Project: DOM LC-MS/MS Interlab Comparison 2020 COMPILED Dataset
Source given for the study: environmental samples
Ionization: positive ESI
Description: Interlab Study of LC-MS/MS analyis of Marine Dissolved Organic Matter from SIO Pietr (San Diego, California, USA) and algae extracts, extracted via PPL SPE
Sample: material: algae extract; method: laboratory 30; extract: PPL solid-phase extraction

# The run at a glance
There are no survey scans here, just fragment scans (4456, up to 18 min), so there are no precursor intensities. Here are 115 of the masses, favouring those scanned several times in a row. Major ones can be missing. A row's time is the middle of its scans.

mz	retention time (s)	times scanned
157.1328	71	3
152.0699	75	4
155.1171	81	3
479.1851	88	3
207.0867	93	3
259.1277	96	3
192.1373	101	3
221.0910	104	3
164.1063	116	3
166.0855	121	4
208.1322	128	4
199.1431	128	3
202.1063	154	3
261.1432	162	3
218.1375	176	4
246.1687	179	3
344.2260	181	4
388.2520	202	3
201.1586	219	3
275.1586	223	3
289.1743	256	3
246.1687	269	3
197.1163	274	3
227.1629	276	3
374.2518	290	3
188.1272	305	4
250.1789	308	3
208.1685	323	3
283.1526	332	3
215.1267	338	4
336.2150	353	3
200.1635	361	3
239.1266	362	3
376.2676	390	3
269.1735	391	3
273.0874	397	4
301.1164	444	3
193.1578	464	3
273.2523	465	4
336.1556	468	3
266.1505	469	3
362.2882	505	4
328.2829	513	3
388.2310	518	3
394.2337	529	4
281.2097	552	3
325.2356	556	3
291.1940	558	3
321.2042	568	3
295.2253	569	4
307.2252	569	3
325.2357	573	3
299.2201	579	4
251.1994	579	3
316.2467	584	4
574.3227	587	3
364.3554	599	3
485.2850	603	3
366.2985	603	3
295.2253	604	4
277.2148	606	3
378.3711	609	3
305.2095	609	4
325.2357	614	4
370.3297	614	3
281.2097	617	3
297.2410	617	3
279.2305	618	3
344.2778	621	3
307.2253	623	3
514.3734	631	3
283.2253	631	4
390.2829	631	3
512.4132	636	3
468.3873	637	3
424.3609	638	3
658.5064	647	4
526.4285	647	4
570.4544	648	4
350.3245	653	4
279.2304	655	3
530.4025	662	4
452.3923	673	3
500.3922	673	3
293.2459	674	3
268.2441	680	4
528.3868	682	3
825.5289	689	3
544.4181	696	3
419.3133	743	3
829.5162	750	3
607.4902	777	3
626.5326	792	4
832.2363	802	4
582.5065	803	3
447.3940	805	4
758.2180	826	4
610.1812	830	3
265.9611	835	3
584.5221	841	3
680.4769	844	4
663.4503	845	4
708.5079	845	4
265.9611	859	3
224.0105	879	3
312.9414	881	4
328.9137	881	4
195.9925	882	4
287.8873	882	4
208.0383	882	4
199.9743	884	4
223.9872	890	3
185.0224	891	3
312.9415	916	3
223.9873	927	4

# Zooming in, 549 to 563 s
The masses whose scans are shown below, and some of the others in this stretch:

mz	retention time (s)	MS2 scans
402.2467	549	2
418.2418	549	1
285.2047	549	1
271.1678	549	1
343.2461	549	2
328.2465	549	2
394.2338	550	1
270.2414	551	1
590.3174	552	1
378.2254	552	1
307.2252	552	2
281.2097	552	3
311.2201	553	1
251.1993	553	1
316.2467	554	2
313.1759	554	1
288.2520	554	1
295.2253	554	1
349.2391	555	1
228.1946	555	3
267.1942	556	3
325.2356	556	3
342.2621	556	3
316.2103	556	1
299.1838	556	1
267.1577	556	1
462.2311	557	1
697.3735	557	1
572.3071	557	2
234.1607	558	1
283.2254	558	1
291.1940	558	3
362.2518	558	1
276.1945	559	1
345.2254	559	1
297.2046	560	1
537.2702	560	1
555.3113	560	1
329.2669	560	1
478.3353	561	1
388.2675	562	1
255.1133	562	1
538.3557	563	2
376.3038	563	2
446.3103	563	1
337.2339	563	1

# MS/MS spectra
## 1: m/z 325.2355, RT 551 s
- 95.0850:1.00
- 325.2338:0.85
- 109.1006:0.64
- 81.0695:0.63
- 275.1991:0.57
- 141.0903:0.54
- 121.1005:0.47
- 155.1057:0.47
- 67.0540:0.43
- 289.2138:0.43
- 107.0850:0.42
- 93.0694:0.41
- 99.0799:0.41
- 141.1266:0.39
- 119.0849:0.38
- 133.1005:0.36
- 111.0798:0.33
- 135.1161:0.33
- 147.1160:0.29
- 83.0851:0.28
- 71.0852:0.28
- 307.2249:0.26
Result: The ion is C19H33O4+.
Assigned peaks:
m/z 67.0540 C5H7+
m/z 71.0852 C5H11+
m/z 81.0695 C6H9+
m/z 83.0851 C6H11+
m/z 93.0694 C7H9+
m/z 95.0850 C7H11+
m/z 99.0799 C6H11O+
m/z 107.0850 C8H11+
m/z 109.1006 C8H13+
m/z 111.0798 C7H11O+
m/z 119.0849 C9H11+
m/z 121.1005 C9H13+
m/z 133.1005 C10H13+ loss of C9H20O4
m/z 135.1161 C10H15+ loss of C9H18O4
m/z 141.0903 C8H13O2+ loss of C11H20O2
m/z 141.1266 C9H17O+ loss of C10H16O3
m/z 147.1160 C11H15+ loss of C8H18O4
m/z 155.1057 C9H15O2+ loss of C10H18O2
m/z 275.1991 C18H27O2+
m/z 289.2138 C19H29O2+ loss of 2 H2O
m/z 307.2249 C19H31O3+ loss of H2O
m/z 325.2338 C19H33O4+ precursor

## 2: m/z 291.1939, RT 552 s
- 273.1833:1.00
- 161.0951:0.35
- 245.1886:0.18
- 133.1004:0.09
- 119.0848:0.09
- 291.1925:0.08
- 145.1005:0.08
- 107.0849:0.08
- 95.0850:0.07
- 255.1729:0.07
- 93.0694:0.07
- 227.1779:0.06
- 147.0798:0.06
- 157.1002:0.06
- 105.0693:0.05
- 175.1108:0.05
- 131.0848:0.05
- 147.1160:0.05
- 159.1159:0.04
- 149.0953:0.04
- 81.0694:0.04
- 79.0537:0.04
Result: The ion is C18H27O3+.
Assigned peaks:
m/z 79.0537 C6H7+
m/z 81.0694 C6H9+
m/z 93.0694 C7H9+ loss of C11H18O3
m/z 95.0850 C7H11+ loss of C11H16O3
m/z 105.0693 C8H9+ loss of C10H18O3
m/z 107.0849 C8H11+ loss of C10H16O3
m/z 119.0848 C9H11+ loss of C9H16O3
m/z 131.0848 C10H11+ loss of C8H16O3
m/z 133.1004 C10H13+ loss of C8H14O3
m/z 145.1005 C11H13+ loss of C7H14O3
m/z 147.0798 C10H11O+ loss of C8H16O2
m/z 147.1160 C11H15+ loss of C7H12O3
m/z 149.0953 C10H13O+ loss of C8H14O2
m/z 157.1002 C12H13+ loss of C6H14O3
m/z 159.1159 C12H15+ loss of C6H12O3
m/z 161.0951 C11H13O+ loss of C7H14O2
m/z 175.1108 C12H15O+ loss of C6H12O2
m/z 227.1779 C17H23+ loss of CH2O2 + H2O
m/z 245.1886 C17H25O+ loss of CH2O2
m/z 255.1729 C18H23O+ loss of 2 H2O
m/z 273.1833 C18H25O2+ loss of H2O
m/z 291.1925 C18H27O3+ precursor

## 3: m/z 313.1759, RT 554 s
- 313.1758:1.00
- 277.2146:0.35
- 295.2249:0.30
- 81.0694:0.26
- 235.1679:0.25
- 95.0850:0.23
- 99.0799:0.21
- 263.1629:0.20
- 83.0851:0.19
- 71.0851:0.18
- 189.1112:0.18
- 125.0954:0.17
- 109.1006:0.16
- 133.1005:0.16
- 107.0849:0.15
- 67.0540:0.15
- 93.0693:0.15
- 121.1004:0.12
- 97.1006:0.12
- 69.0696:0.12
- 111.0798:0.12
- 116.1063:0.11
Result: The ion is C18H26NaO3+. Another ion of the same compound would help confirm this.
Assigned peaks:
m/z 67.0540 C5H7+
m/z 69.0696 C5H9+
m/z 71.0851 C5H11+
m/z 81.0694 C6H9+
m/z 83.0851 C6H11+
m/z 93.0693 C7H9+
m/z 95.0850 C7H11+
m/z 97.1006 C7H13+
m/z 99.0799 C6H11O+
m/z 107.0849 C8H11+
m/z 109.1006 C8H13+
m/z 111.0798 C7H11O+
m/z 121.1004 C9H13+ loss of C9H13NaO3
m/z 125.0954 C8H13O+ loss of C10H13NaO2
m/z 133.1005 C10H13+ loss of C8H13NaO3
m/z 235.1679 C15H23O2+ loss of C3H3NaO
m/z 263.1629 C16H23O3+ loss of C2H3Na
m/z 313.1758 C18H26NaO3+ precursor

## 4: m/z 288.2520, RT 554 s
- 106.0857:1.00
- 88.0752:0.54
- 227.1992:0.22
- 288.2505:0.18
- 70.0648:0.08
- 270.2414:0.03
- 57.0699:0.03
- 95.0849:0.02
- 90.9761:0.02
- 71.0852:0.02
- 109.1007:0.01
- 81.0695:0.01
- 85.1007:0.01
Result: Putatively Lauryl diethanolamide (C16H33NO3, [M+H]+): C(=O)(CCCCCCCCCCC)N(CCO)CCO Chain isomers are possible. Class: Fatty Acyls.
Assigned peaks:
m/z 57.0699 C4H9+
m/z 70.0648 C4H8N+
m/z 71.0852 C5H11+
m/z 81.0695 C6H9+
m/z 85.1007 C6H13+
m/z 88.0752 C4H10NO+
m/z 95.0849 C7H11+
m/z 106.0857 C4H12NO2+ loss of C12H22O
m/z 109.1007 C8H13+
m/z 227.1992 C14H27O2+ loss of C2H7NO
m/z 270.2414 C16H32NO2+ loss of H2O
m/z 288.2505 C16H34NO3+ precursor

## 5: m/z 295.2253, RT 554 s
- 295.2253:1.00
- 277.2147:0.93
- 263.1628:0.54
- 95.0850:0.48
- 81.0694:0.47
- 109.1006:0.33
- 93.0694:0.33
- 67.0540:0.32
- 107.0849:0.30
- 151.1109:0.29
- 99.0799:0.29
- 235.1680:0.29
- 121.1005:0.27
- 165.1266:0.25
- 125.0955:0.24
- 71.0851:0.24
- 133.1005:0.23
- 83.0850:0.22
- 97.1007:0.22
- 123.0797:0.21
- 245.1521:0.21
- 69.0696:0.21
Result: The ion is C18H31O3+.
Assigned peaks:
m/z 67.0540 C5H7+
m/z 69.0696 C5H9+
m/z 71.0851 C5H11+
m/z 81.0694 C6H9+
m/z 83.0850 C6H11+
m/z 93.0694 C7H9+
m/z 95.0850 C7H11+
m/z 97.1007 C7H13+ loss of C11H18O3
m/z 99.0799 C6H11O+ loss of C12H20O2
m/z 107.0849 C8H11+ loss of C10H20O3
m/z 109.1006 C8H13+ loss of C10H18O3
m/z 121.1005 C9H13+ loss of C9H18O3
m/z 123.0797 C8H11O+ loss of C10H20O2
m/z 125.0955 C8H13O+ loss of C10H18O2
m/z 133.1005 C10H13+ loss of C8H18O3
m/z 151.1109 C10H15O+ loss of C8H16O2
m/z 165.1266 C11H17O+ loss of C7H14O2
m/z 235.1680 C15H23O2+ loss of C3H8O
m/z 277.2147 C18H29O2+ loss of H2O
m/z 295.2253 C18H31O3+ precursor

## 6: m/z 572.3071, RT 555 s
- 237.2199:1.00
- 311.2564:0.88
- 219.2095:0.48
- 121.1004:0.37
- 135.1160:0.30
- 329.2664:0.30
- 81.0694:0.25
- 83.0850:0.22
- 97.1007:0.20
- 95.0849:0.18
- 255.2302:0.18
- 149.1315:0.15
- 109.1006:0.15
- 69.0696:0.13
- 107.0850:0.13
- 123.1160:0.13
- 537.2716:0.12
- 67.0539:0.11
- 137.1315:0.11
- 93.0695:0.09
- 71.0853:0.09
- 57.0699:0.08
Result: Likely the lipid SQMG 16:1 (C25H46O11S, [M+NH4]+).
Assigned peaks:
m/z 57.0699 C4H9+
m/z 67.0539 C5H7+
m/z 69.0696 C5H9+
m/z 71.0853 C5H11+
m/z 81.0694 C6H9+
m/z 83.0850 C6H11+
m/z 93.0695 C7H9+
m/z 95.0849 C7H11+
m/z 97.1007 C7H13+
m/z 107.0850 C8H11+
m/z 109.1006 C8H13+
m/z 121.1004 C9H13+
m/z 123.1160 C9H15+
m/z 135.1160 C10H15+
m/z 137.1315 C10H17+
m/z 149.1315 C11H17+
m/z 219.2095 C16H27+
m/z 237.2199 C16H29O+
m/z 255.2302 C16H31O2+
m/z 311.2564 C19H35O3+
m/z 329.2664 C19H37O4+

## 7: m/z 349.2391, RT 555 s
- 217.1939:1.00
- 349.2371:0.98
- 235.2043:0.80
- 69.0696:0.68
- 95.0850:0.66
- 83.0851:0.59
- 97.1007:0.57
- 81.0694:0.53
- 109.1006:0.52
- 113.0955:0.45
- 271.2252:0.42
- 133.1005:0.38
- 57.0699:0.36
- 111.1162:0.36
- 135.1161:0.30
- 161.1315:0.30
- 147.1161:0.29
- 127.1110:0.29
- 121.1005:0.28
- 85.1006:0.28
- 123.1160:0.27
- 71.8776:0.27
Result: Tentative composition C18H37O4S+. Another ion of the same compound would help confirm this.
Assigned peaks:
m/z 57.0699 C4H9+
m/z 69.0696 C5H9+
m/z 81.0694 C6H9+
m/z 83.0851 C6H11+
m/z 85.1006 C6H13+
m/z 95.0850 C7H11+
m/z 97.1007 C7H13+
m/z 109.1006 C8H13+
m/z 111.1162 C8H15+
m/z 113.0955 C7H13O+
m/z 121.1005 C9H13+
m/z 123.1160 C9H15+
m/z 127.1110 C8H15O+
m/z 133.1005 C10H13+
m/z 135.1161 C10H15+
m/z 147.1161 C11H15+
m/z 161.1315 C12H17+
m/z 217.1939 C16H25+
m/z 235.2043 C16H27O+
m/z 271.2252 C16H31O3+ loss of C2H6OS
m/z 349.2371 C18H37O4S+ precursor

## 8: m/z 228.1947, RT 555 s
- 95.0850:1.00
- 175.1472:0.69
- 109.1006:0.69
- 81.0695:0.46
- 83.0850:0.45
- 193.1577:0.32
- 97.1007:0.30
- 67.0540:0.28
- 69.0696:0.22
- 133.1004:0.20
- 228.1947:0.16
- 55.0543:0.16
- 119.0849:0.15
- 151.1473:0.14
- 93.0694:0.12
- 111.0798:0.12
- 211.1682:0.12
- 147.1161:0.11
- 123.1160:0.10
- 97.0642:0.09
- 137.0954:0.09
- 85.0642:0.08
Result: The ion is C13H26NO2+. Likely class: Fatty Acyls.
Assigned peaks:
m/z 55.0543 C4H7+ loss of C9H19NO2
m/z 67.0540 C5H7+ loss of C8H19NO2
m/z 69.0696 C5H9+ loss of C8H17NO2
m/z 81.0695 C6H9+ loss of C7H17NO2
m/z 83.0850 C6H11+ loss of C7H15NO2
m/z 85.0642 C5H9O+ loss of C8H17NO
m/z 93.0694 C7H9+
m/z 95.0850 C7H11+ loss of C6H15NO2
m/z 97.0642 C6H9O+ loss of C7H17NO
m/z 97.1007 C7H13+ loss of C6H13NO2
m/z 109.1006 C8H13+ loss of C5H13NO2
m/z 111.0798 C7H11O+ loss of C6H15NO
m/z 119.0849 C9H11+
m/z 123.1160 C9H15+ loss of C4H11NO2
m/z 133.1004 C10H13+
m/z 147.1161 C11H15+
m/z 151.1473 C11H19+ loss of C2H7NO2
m/z 175.1472 C13H19+ loss of 2 H2O + NH3
m/z 193.1577 C13H21O+ loss of H2O + NH3
m/z 211.1682 C13H23O2+ loss of NH3
m/z 228.1947 C13H26NO2+ precursor

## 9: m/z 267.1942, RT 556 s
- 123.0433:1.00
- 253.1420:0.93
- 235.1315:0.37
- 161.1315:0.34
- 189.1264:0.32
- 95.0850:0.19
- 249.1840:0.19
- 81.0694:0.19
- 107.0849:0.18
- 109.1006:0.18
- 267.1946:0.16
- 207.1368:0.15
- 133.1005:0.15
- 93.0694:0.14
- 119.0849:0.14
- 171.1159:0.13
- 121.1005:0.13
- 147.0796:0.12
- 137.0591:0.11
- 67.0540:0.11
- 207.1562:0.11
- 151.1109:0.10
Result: The ion is C16H27O3+.
Assigned peaks:
m/z 67.0540 C5H7+
m/z 81.0694 C6H9+ loss of C10H18O3
m/z 93.0694 C7H9+ loss of C9H18O3
m/z 95.0850 C7H11+ loss of C9H16O3
m/z 107.0849 C8H11+ loss of C8H16O3
m/z 109.1006 C8H13+ loss of C8H14O3
m/z 119.0849 C9H11+ loss of C7H16O3
m/z 121.1005 C9H13+ loss of C7H14O3
m/z 123.0433 C7H7O2+ loss of C9H20O
m/z 133.1005 C10H13+ loss of C6H14O3
m/z 137.0591 C8H9O2+ loss of C8H18O
m/z 151.1109 C10H15O+ loss of C6H12O2
m/z 161.1315 C12H17+ loss of C4H10O3
m/z 171.1159 C13H15+
m/z 189.1264 C13H17O+
m/z 207.1368 C13H19O2+ loss of C3H8O
m/z 249.1840 C16H25O2+ loss of H2O
m/z 267.1946 C16H27O3+ precursor

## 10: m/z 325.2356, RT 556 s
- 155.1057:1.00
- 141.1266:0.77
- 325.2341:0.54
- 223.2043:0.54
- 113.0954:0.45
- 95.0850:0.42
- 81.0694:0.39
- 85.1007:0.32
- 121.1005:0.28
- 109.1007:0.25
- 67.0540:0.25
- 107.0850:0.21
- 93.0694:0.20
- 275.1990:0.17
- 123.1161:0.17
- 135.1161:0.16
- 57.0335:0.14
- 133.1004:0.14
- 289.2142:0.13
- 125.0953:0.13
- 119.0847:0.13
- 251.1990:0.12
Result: Tentative composition C19H33O4+.
Assigned peaks:
m/z 57.0335 C3H5O+
m/z 67.0540 C5H7+
m/z 81.0694 C6H9+
m/z 85.1007 C6H13+
m/z 93.0694 C7H9+
m/z 95.0850 C7H11+
m/z 107.0850 C8H11+
m/z 109.1007 C8H13+
m/z 113.0954 C7H13O+
m/z 119.0847 C9H11+
m/z 121.1005 C9H13+
m/z 123.1161 C9H15+
m/z 125.0953 C8H13O+
m/z 133.1004 C10H13+ loss of C9H20O4
m/z 135.1161 C10H15+ loss of C9H18O4
m/z 141.1266 C9H17O+ loss of C10H16O3
m/z 155.1057 C9H15O2+ loss of C10H18O2
m/z 223.2043 C15H27O+ loss of C4H6O3
m/z 251.1990 C16H27O2+ loss of C3H6O2
m/z 275.1990 C18H27O2+
m/z 289.2142 C19H29O2+ loss of 2 H2O
m/z 325.2341 C19H33O4+ precursor

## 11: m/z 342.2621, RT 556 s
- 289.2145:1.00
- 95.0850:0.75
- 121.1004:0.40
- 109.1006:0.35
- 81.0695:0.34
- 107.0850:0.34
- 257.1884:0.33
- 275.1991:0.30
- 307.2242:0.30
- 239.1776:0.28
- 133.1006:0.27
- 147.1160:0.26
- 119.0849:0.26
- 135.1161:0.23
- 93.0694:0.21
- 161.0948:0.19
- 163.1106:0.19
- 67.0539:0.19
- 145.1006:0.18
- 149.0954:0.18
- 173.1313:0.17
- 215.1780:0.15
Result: The ion is C19H36NO4+.
Assigned peaks:
m/z 67.0539 C5H7+
m/z 81.0695 C6H9+
m/z 93.0694 C7H9+
m/z 95.0850 C7H11+
m/z 107.0850 C8H11+
m/z 109.1006 C8H13+
m/z 119.0849 C9H11+
m/z 121.1004 C9H13+
m/z 133.1006 C10H13+
m/z 135.1161 C10H15+
m/z 145.1006 C11H13+
m/z 147.1160 C11H15+
m/z 149.0954 C10H13O+
m/z 161.0948 C11H13O+
m/z 163.1106 C11H15O+
m/z 173.1313 C13H17+
m/z 215.1780 C16H23+
m/z 239.1776 C18H23+
m/z 257.1884 C18H25O+
m/z 275.1991 C18H27O2+
m/z 289.2145 C19H29O2+ loss of 2 H2O + NH3
m/z 307.2242 C19H31O3+ loss of H2O + NH3

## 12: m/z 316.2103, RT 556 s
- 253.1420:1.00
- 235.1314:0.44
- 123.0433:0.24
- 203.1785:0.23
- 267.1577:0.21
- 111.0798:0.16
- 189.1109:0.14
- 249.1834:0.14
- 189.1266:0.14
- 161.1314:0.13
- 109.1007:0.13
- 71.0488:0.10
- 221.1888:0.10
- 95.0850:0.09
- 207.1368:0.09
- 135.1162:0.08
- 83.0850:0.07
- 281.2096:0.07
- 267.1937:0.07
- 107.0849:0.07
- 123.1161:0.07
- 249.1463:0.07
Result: Likely formula C16H26O5 ([M+NH4]+, ion C16H30NO5+).
Assigned peaks:
m/z 71.0488 C4H7O+
m/z 83.0850 C6H11+
m/z 95.0850 C7H11+
m/z 107.0849 C8H11+
m/z 109.1007 C8H13+
m/z 111.0798 C7H11O+
m/z 123.0433 C7H7O2+
m/z 123.1161 C9H15+ loss of C7H15NO5
m/z 135.1162 C10H15+ loss of C6H15NO5
m/z 161.1314 C12H17+
m/z 189.1109 C9H17O4+ loss of C7H13NO
m/z 189.1266 C13H17O+
m/z 203.1785 C15H23+
m/z 207.1368 C13H19O2+
m/z 221.1888 C15H25O+ loss of CH5NO4
m/z 235.1314 C14H19O3+
m/z 249.1463 C15H21O3+
m/z 253.1420 C14H21O4+
m/z 267.1577 C15H23O4+

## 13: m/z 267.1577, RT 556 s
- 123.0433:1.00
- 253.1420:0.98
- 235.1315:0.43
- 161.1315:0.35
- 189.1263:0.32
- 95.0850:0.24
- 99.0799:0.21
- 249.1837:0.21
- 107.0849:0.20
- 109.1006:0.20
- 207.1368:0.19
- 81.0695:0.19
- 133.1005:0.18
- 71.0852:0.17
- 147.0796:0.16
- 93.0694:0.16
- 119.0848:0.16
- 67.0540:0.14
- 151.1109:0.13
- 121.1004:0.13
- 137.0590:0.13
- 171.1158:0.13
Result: Likely formula C15H22O4 ([M+H]+, ion C15H23O4+).
Assigned peaks:
m/z 67.0540 C5H7+
m/z 71.0852 C5H11+ loss of C10H12O4
m/z 81.0695 C6H9+ loss of C9H14O4
m/z 93.0694 C7H9+ loss of C8H14O4
m/z 95.0850 C7H11+ loss of C8H12O4
m/z 99.0799 C6H11O+ loss of C9H12O3
m/z 107.0849 C8H11+ loss of C7H12O4
m/z 109.1006 C8H13+ loss of C7H10O4
m/z 119.0848 C9H11+ loss of C6H12O4
m/z 121.1004 C9H13+ loss of C6H10O4
m/z 123.0433 C7H7O2+ loss of C8H16O2
m/z 133.1005 C10H13+ loss of C5H10O4
m/z 137.0590 C8H9O2+ loss of C7H14O2
m/z 147.0796 C10H11O+ loss of C5H12O3
m/z 151.1109 C10H15O+ loss of C5H8O3
m/z 161.1315 C12H17+ loss of C3H6O4
m/z 171.1158 C13H15+
m/z 189.1263 C13H17O+ loss of C2H6O3
m/z 207.1368 C13H19O2+ loss of C2H4O2
m/z 235.1315 C14H19O3+ loss of CH4O
m/z 253.1420 C14H21O4+ loss of CH2

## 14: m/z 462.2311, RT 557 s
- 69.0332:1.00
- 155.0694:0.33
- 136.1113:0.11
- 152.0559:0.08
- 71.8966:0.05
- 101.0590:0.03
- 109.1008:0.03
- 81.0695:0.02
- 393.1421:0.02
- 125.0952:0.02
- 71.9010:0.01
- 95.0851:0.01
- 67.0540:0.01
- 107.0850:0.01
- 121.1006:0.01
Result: Formula candidates: C21H36NO10+, score 0.86. The first would be C21H32O10 as [M+NH4]+. Assuming C21H36NO10+: fragment formulas: 155.0694 C8H11O3+, 69.0332 C4H5O+. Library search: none.

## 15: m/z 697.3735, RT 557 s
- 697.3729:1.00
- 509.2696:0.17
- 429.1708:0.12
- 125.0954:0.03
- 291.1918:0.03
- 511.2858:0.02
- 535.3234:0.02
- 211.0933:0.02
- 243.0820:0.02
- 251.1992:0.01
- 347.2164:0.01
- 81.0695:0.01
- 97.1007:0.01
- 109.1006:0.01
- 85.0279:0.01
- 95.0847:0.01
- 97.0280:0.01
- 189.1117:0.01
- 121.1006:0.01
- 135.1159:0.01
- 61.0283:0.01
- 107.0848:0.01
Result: Likely formula C34H58O13 ([M+Na]+, ion C34H58NaO13+).
Assigned peaks:
m/z 61.0283 C2H5O2+
m/z 81.0695 C6H9+
m/z 85.0279 C4H5O2+
m/z 95.0847 C7H11+
m/z 97.0280 C5H5O2+
m/z 97.1007 C7H13+
m/z 109.1006 C8H13+
m/z 121.1006 C9H13+
m/z 125.0954 C8H13O+
m/z 135.1159 C10H15+
m/z 189.1117 C9H17O4+
m/z 211.0933 C9H16NaO4+
m/z 243.0820 C9H16NaO6+
m/z 251.1992 C16H27O2+
m/z 291.1918 C16H28NaO3+
m/z 347.2164 C19H32NaO4+
m/z 429.1708 C18H30NaO10+
m/z 509.2696 C25H42NaO9+ loss of C9H16O4
m/z 511.2858 C25H44NaO9+ loss of C9H14O4
m/z 535.3234 C30H47O8+
m/z 697.3729 C34H58NaO13+ precursor

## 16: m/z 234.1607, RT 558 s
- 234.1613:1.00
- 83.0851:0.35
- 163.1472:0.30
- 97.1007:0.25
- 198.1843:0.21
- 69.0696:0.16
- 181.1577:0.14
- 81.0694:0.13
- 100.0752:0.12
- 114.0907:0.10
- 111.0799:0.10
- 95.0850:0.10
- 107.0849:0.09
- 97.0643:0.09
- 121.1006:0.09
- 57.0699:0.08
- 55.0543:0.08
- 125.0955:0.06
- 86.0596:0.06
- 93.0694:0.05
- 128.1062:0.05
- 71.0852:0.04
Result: [M+H]+ of C12H24ClNO; a weak lead is 12-chlorododecanamide, NC(=O)CCCCCCCCCCCCl or something close to it.
Assigned peaks:
m/z 55.0543 C4H7+ loss of C8H18ClNO
m/z 57.0699 C4H9+ loss of C8H16ClNO
m/z 69.0696 C5H9+ loss of C7H16ClNO
m/z 71.0852 C5H11+ loss of C7H14ClNO
m/z 81.0694 C6H9+
m/z 83.0851 C6H11+ loss of C6H14ClNO
m/z 86.0596 C4H8NO+ loss of C8H17Cl
m/z 93.0694 C7H9+
m/z 95.0850 C7H11+
m/z 97.0643 C6H9O+
m/z 97.1007 C7H13+ loss of C5H12ClNO
m/z 100.0752 C5H10NO+ loss of C7H15Cl
m/z 107.0849 C8H11+
m/z 111.0799 C7H11O+
m/z 114.0907 C6H12NO+ loss of C6H13Cl
m/z 121.1006 C9H13+
m/z 125.0955 C8H13O+
m/z 128.1062 C7H14NO+ loss of C5H11Cl
m/z 198.1843 C12H24NO+ loss of HCl
m/z 234.1613 C12H25ClNO+ precursor

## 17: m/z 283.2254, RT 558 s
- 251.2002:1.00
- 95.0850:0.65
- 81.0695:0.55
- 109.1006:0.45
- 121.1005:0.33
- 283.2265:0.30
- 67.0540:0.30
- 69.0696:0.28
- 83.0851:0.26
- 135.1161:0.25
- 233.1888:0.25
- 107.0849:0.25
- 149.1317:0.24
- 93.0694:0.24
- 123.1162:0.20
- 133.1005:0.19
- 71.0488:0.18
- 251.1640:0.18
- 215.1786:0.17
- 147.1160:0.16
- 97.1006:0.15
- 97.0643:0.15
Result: The ion is C17H31O3+.
Assigned peaks:
m/z 67.0540 C5H7+
m/z 69.0696 C5H9+
m/z 71.0488 C4H7O+
m/z 81.0695 C6H9+
m/z 83.0851 C6H11+
m/z 93.0694 C7H9+ loss of C10H22O3
m/z 95.0850 C7H11+ loss of C10H20O3
m/z 97.0643 C6H9O+ loss of C11H22O2
m/z 97.1006 C7H13+ loss of C10H18O3
m/z 107.0849 C8H11+ loss of C9H20O3
m/z 109.1006 C8H13+ loss of C9H18O3
m/z 121.1005 C9H13+ loss of C8H18O3
m/z 123.1162 C9H15+ loss of C8H16O3
m/z 133.1005 C10H13+
m/z 135.1161 C10H15+ loss of C7H16O3
m/z 147.1160 C11H15+
m/z 149.1317 C11H17+ loss of C6H14O3
m/z 215.1786 C16H23+
m/z 233.1888 C16H25O+
m/z 283.2265 C17H31O3+ precursor

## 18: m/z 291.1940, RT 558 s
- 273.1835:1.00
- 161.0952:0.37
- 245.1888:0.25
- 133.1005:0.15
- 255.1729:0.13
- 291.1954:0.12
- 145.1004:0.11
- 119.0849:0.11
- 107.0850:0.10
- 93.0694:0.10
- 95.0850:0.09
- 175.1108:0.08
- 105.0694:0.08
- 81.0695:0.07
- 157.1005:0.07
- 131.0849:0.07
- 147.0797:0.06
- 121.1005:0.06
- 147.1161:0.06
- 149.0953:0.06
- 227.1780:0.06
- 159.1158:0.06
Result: The ion is C18H27O3+.
Assigned peaks:
m/z 81.0695 C6H9+
m/z 93.0694 C7H9+ loss of C11H18O3
m/z 95.0850 C7H11+ loss of C11H16O3
m/z 105.0694 C8H9+ loss of C10H18O3
m/z 107.0850 C8H11+ loss of C10H16O3
m/z 119.0849 C9H11+ loss of C9H16O3
m/z 121.1005 C9H13+ loss of C9H14O3
m/z 131.0849 C10H11+ loss of C8H16O3
m/z 133.1005 C10H13+ loss of C8H14O3
m/z 145.1004 C11H13+ loss of C7H14O3
m/z 147.0797 C10H11O+ loss of C8H16O2
m/z 147.1161 C11H15+ loss of C7H12O3
m/z 149.0953 C10H13O+ loss of C8H14O2
m/z 157.1005 C12H13+ loss of C6H14O3
m/z 159.1158 C12H15+ loss of C6H12O3
m/z 161.0952 C11H13O+ loss of C7H14O2
m/z 175.1108 C12H15O+ loss of C6H12O2
m/z 227.1780 C17H23+ loss of CH2O2 + H2O
m/z 245.1888 C17H25O+ loss of CH2O2
m/z 255.1729 C18H23O+ loss of 2 H2O
m/z 273.1835 C18H25O2+ loss of H2O
m/z 291.1954 C18H27O3+ precursor

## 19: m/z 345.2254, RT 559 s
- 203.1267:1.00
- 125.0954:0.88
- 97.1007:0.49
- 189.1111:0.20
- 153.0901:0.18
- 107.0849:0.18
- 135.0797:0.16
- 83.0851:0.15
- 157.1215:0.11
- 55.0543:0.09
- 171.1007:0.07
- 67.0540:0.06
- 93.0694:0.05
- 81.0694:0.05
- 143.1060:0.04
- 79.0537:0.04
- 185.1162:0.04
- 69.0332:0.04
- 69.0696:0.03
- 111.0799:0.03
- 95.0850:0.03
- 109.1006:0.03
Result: Likely formula C18H32O6 ([M+H]+, ion C18H33O6+).
Assigned peaks:
m/z 55.0543 C4H7+
m/z 67.0540 C5H7+
m/z 81.0694 C6H9+
m/z 83.0851 C6H11+
m/z 93.0694 C7H9+
m/z 97.1007 C7H13+
m/z 107.0849 C8H11+
m/z 125.0954 C8H13O+
m/z 135.0797 C9H11O+
m/z 143.1060 C8H15O2+
m/z 153.0901 C9H13O2+ loss of C9H20O4
m/z 157.1215 C9H17O2+ loss of C9H16O4
m/z 171.1007 C9H15O3+ loss of C9H18O3
m/z 189.1111 C9H17O4+ loss of C9H16O2
m/z 203.1267 C10H19O4+ loss of C8H14O2

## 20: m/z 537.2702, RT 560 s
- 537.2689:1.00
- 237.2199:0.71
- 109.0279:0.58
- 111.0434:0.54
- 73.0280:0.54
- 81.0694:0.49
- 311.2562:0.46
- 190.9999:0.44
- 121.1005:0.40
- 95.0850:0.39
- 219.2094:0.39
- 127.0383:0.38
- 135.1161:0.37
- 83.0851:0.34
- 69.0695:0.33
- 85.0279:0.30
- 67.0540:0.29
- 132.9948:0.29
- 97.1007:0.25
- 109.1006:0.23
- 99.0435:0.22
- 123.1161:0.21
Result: Elutes with scan 6, and the two masses fit one molecule, C25H46O11S, as [M+NH4]+ there and [M+H-H2O]+ here. The ion is then C25H45O10S+.
Assigned peaks:
m/z 67.0540 C5H7+
m/z 69.0695 C5H9+
m/z 73.0280 C3H5O2+
m/z 81.0694 C6H9+
m/z 83.0851 C6H11+
m/z 85.0279 C4H5O2+
m/z 95.0850 C7H11+
m/z 97.1007 C7H13+
m/z 99.0435 C5H7O2+
m/z 109.0279 C6H5O2+
m/z 109.1006 C8H13+
m/z 111.0434 C6H7O2+
m/z 121.1005 C9H13+
m/z 123.1161 C9H15+
m/z 127.0383 C6H7O3+
m/z 132.9948 C4H5O3S+
m/z 135.1161 C10H15+
m/z 190.9999 C6H7O5S+
m/z 219.2094 C16H27+
m/z 237.2199 C16H29O+
m/z 311.2562 C19H35O3+
m/z 537.2689 C25H45O10S+ precursor

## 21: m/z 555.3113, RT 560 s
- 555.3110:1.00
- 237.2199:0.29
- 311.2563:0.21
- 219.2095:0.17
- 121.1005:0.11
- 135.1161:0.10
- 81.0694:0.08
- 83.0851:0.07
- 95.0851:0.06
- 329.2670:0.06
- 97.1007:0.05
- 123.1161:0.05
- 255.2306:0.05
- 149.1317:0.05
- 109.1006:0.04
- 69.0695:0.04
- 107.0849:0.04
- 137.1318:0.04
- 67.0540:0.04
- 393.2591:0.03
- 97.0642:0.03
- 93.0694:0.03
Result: Precursor loses C6H10O5 to 393.2591. Small ions: 149.1317 C11H17+, 137.1318 C10H17+, 135.1161 C10H15+, 123.1161 C9H15+, 121.1005 C9H13+, 109.1006 C8H13+, 107.0849 C8H11+, 97.1007 C7H13+, 97.0642 C6H9O+, 95.0851 C7H11+, 93.0694 C7H9+, 83.0851 C6H11+, 81.0694 C6H9+, 69.0695 C5H9+, 67.0540 C5H7+. Formula candidates: C27H48NaO10+, score 0.29. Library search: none.

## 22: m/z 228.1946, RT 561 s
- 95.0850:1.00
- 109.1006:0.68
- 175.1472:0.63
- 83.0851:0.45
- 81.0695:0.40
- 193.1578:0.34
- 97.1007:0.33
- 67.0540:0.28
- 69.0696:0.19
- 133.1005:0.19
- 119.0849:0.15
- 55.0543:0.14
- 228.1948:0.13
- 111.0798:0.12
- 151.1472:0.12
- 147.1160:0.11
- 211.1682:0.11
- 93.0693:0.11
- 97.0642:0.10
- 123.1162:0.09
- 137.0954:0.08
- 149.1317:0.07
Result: The ion is C13H26NO2+.
Assigned peaks:
m/z 55.0543 C4H7+ loss of C9H19NO2
m/z 67.0540 C5H7+ loss of C8H19NO2
m/z 69.0696 C5H9+ loss of C8H17NO2
m/z 81.0695 C6H9+ loss of C7H17NO2
m/z 83.0851 C6H11+ loss of C7H15NO2
m/z 93.0693 C7H9+
m/z 95.0850 C7H11+ loss of C6H15NO2
m/z 97.0642 C6H9O+ loss of C7H17NO
m/z 97.1007 C7H13+ loss of C6H13NO2
m/z 109.1006 C8H13+ loss of C5H13NO2
m/z 111.0798 C7H11O+ loss of C6H15NO
m/z 119.0849 C9H11+
m/z 123.1162 C9H15+ loss of C4H11NO2
m/z 133.1005 C10H13+
m/z 147.1160 C11H15+
m/z 149.1317 C11H17+
m/z 151.1472 C11H19+ loss of C2H7NO2
m/z 175.1472 C13H19+ loss of 2 H2O + NH3
m/z 193.1578 C13H21O+ loss of H2O + NH3
m/z 211.1682 C13H23O2+ loss of NH3
m/z 228.1948 C13H26NO2+ precursor

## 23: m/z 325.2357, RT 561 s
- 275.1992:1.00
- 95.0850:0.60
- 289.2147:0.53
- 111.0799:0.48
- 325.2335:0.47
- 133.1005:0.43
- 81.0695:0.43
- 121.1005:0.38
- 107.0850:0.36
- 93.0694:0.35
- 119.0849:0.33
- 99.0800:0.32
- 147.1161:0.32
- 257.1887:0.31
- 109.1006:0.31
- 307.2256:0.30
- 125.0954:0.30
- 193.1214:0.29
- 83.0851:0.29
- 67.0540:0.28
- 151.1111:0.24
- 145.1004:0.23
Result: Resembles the [M+H-H2O]+ spectrum of FA 18:2;O3 (m/z 311.2217); the precursor differs by +CH2. Ion formula C19H33O4+. The scaffold is a hypothesis.
Assigned peaks:
m/z 67.0540 C5H7+
m/z 81.0695 C6H9+
m/z 83.0851 C6H11+
m/z 93.0694 C7H9+
m/z 95.0850 C7H11+
m/z 107.0850 C8H11+
m/z 109.1006 C8H13+
m/z 111.0799 C7H11O+
m/z 119.0849 C9H11+
m/z 121.1005 C9H13+
m/z 125.0954 C8H13O+
m/z 133.1005 C10H13+ loss of C9H20O4
m/z 145.1004 C11H13+
m/z 147.1161 C11H15+ loss of C8H18O4
m/z 151.1111 C10H15O+ loss of C9H18O3
m/z 257.1887 C18H25O+
m/z 275.1992 C18H27O2+
m/z 289.2147 C19H29O2+ loss of 2 H2O
m/z 307.2256 C19H31O3+ loss of H2O
m/z 325.2335 C19H33O4+ precursor

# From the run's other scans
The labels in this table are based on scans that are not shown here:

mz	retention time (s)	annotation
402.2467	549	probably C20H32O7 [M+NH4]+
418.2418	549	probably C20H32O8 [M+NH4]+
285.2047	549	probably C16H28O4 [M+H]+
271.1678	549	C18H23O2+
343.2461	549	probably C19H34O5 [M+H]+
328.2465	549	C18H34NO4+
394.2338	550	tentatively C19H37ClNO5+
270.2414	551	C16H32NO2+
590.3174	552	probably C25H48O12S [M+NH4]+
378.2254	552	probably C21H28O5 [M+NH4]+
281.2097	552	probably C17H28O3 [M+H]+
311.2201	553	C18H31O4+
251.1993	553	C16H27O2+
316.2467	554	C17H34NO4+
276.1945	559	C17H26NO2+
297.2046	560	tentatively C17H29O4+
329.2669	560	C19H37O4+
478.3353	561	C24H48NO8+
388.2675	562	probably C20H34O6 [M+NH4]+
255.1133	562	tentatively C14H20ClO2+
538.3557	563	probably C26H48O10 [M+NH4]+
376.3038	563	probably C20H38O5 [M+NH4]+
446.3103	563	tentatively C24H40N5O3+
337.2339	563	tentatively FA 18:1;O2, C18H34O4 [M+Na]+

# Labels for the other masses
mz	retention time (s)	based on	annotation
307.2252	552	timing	probably [M+H-2H2O]+ of the molecule that gives 343.2461 (C19H34O5)
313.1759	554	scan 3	probably C18H26NaO3+
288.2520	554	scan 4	putatively Lauryl diethanolamide or an isomer, C16H33NO3 [M+H]+, usually a lab contaminant
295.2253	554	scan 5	C18H31O3+
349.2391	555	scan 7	tentatively C18H37O4S+
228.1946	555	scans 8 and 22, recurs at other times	C13H26NO2+ (perhaps background, or a peak's tail)
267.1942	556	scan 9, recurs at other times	C16H27O3+ (perhaps background, or a peak's tail)
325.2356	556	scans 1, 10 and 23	C19H33O4+
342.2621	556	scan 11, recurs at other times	C19H36NO4+ (perhaps background, or a peak's tail)
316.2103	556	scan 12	probably C16H26O5 [M+NH4]+
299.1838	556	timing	probably [M+H]+ of the molecule that gives 316.2103 (C16H26O5)
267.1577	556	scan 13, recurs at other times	probably C15H22O4 [M+H]+ (perhaps background, or a peak's tail)
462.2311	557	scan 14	unassigned
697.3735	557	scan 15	probably C34H58O13 [M+Na]+
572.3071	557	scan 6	likely SQMG 16:1, C25H46O11S [M+NH4]+
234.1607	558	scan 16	tentatively 12-chlorododecanamide or an isomer, C12H24ClNO [M+H]+
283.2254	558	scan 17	C17H31O3+
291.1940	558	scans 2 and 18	C18H27O3+
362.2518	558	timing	probably [M+NH4]+ of the molecule that gives 345.2254 (C18H32O6)
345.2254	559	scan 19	probably C18H32O6 [M+H]+
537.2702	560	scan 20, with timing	probably [M+H-H2O]+ of the molecule that gives 572.3071 (likely SQMG 16:1)
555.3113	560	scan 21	unassigned

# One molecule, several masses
- At 549 s, 2 masses probably come from one molecule, C19H34O5: 343.2461 [M+H]+ and 307.2252 [M+H-2H2O]+.
- At 556 s, 2 masses probably come from one molecule, C16H26O5: 316.2103 [M+NH4]+ and 299.1838 [M+H]+.
- At 557 s, 2 masses probably come from one molecule, likely SQMG 16:1 (C25H46O11S): 572.3071 [M+NH4]+ and 537.2702 [M+H-H2O]+.
- At 559 s, 2 masses probably come from one molecule, C18H32O6: 345.2254 [M+H]+ and 362.2518 [M+NH4]+.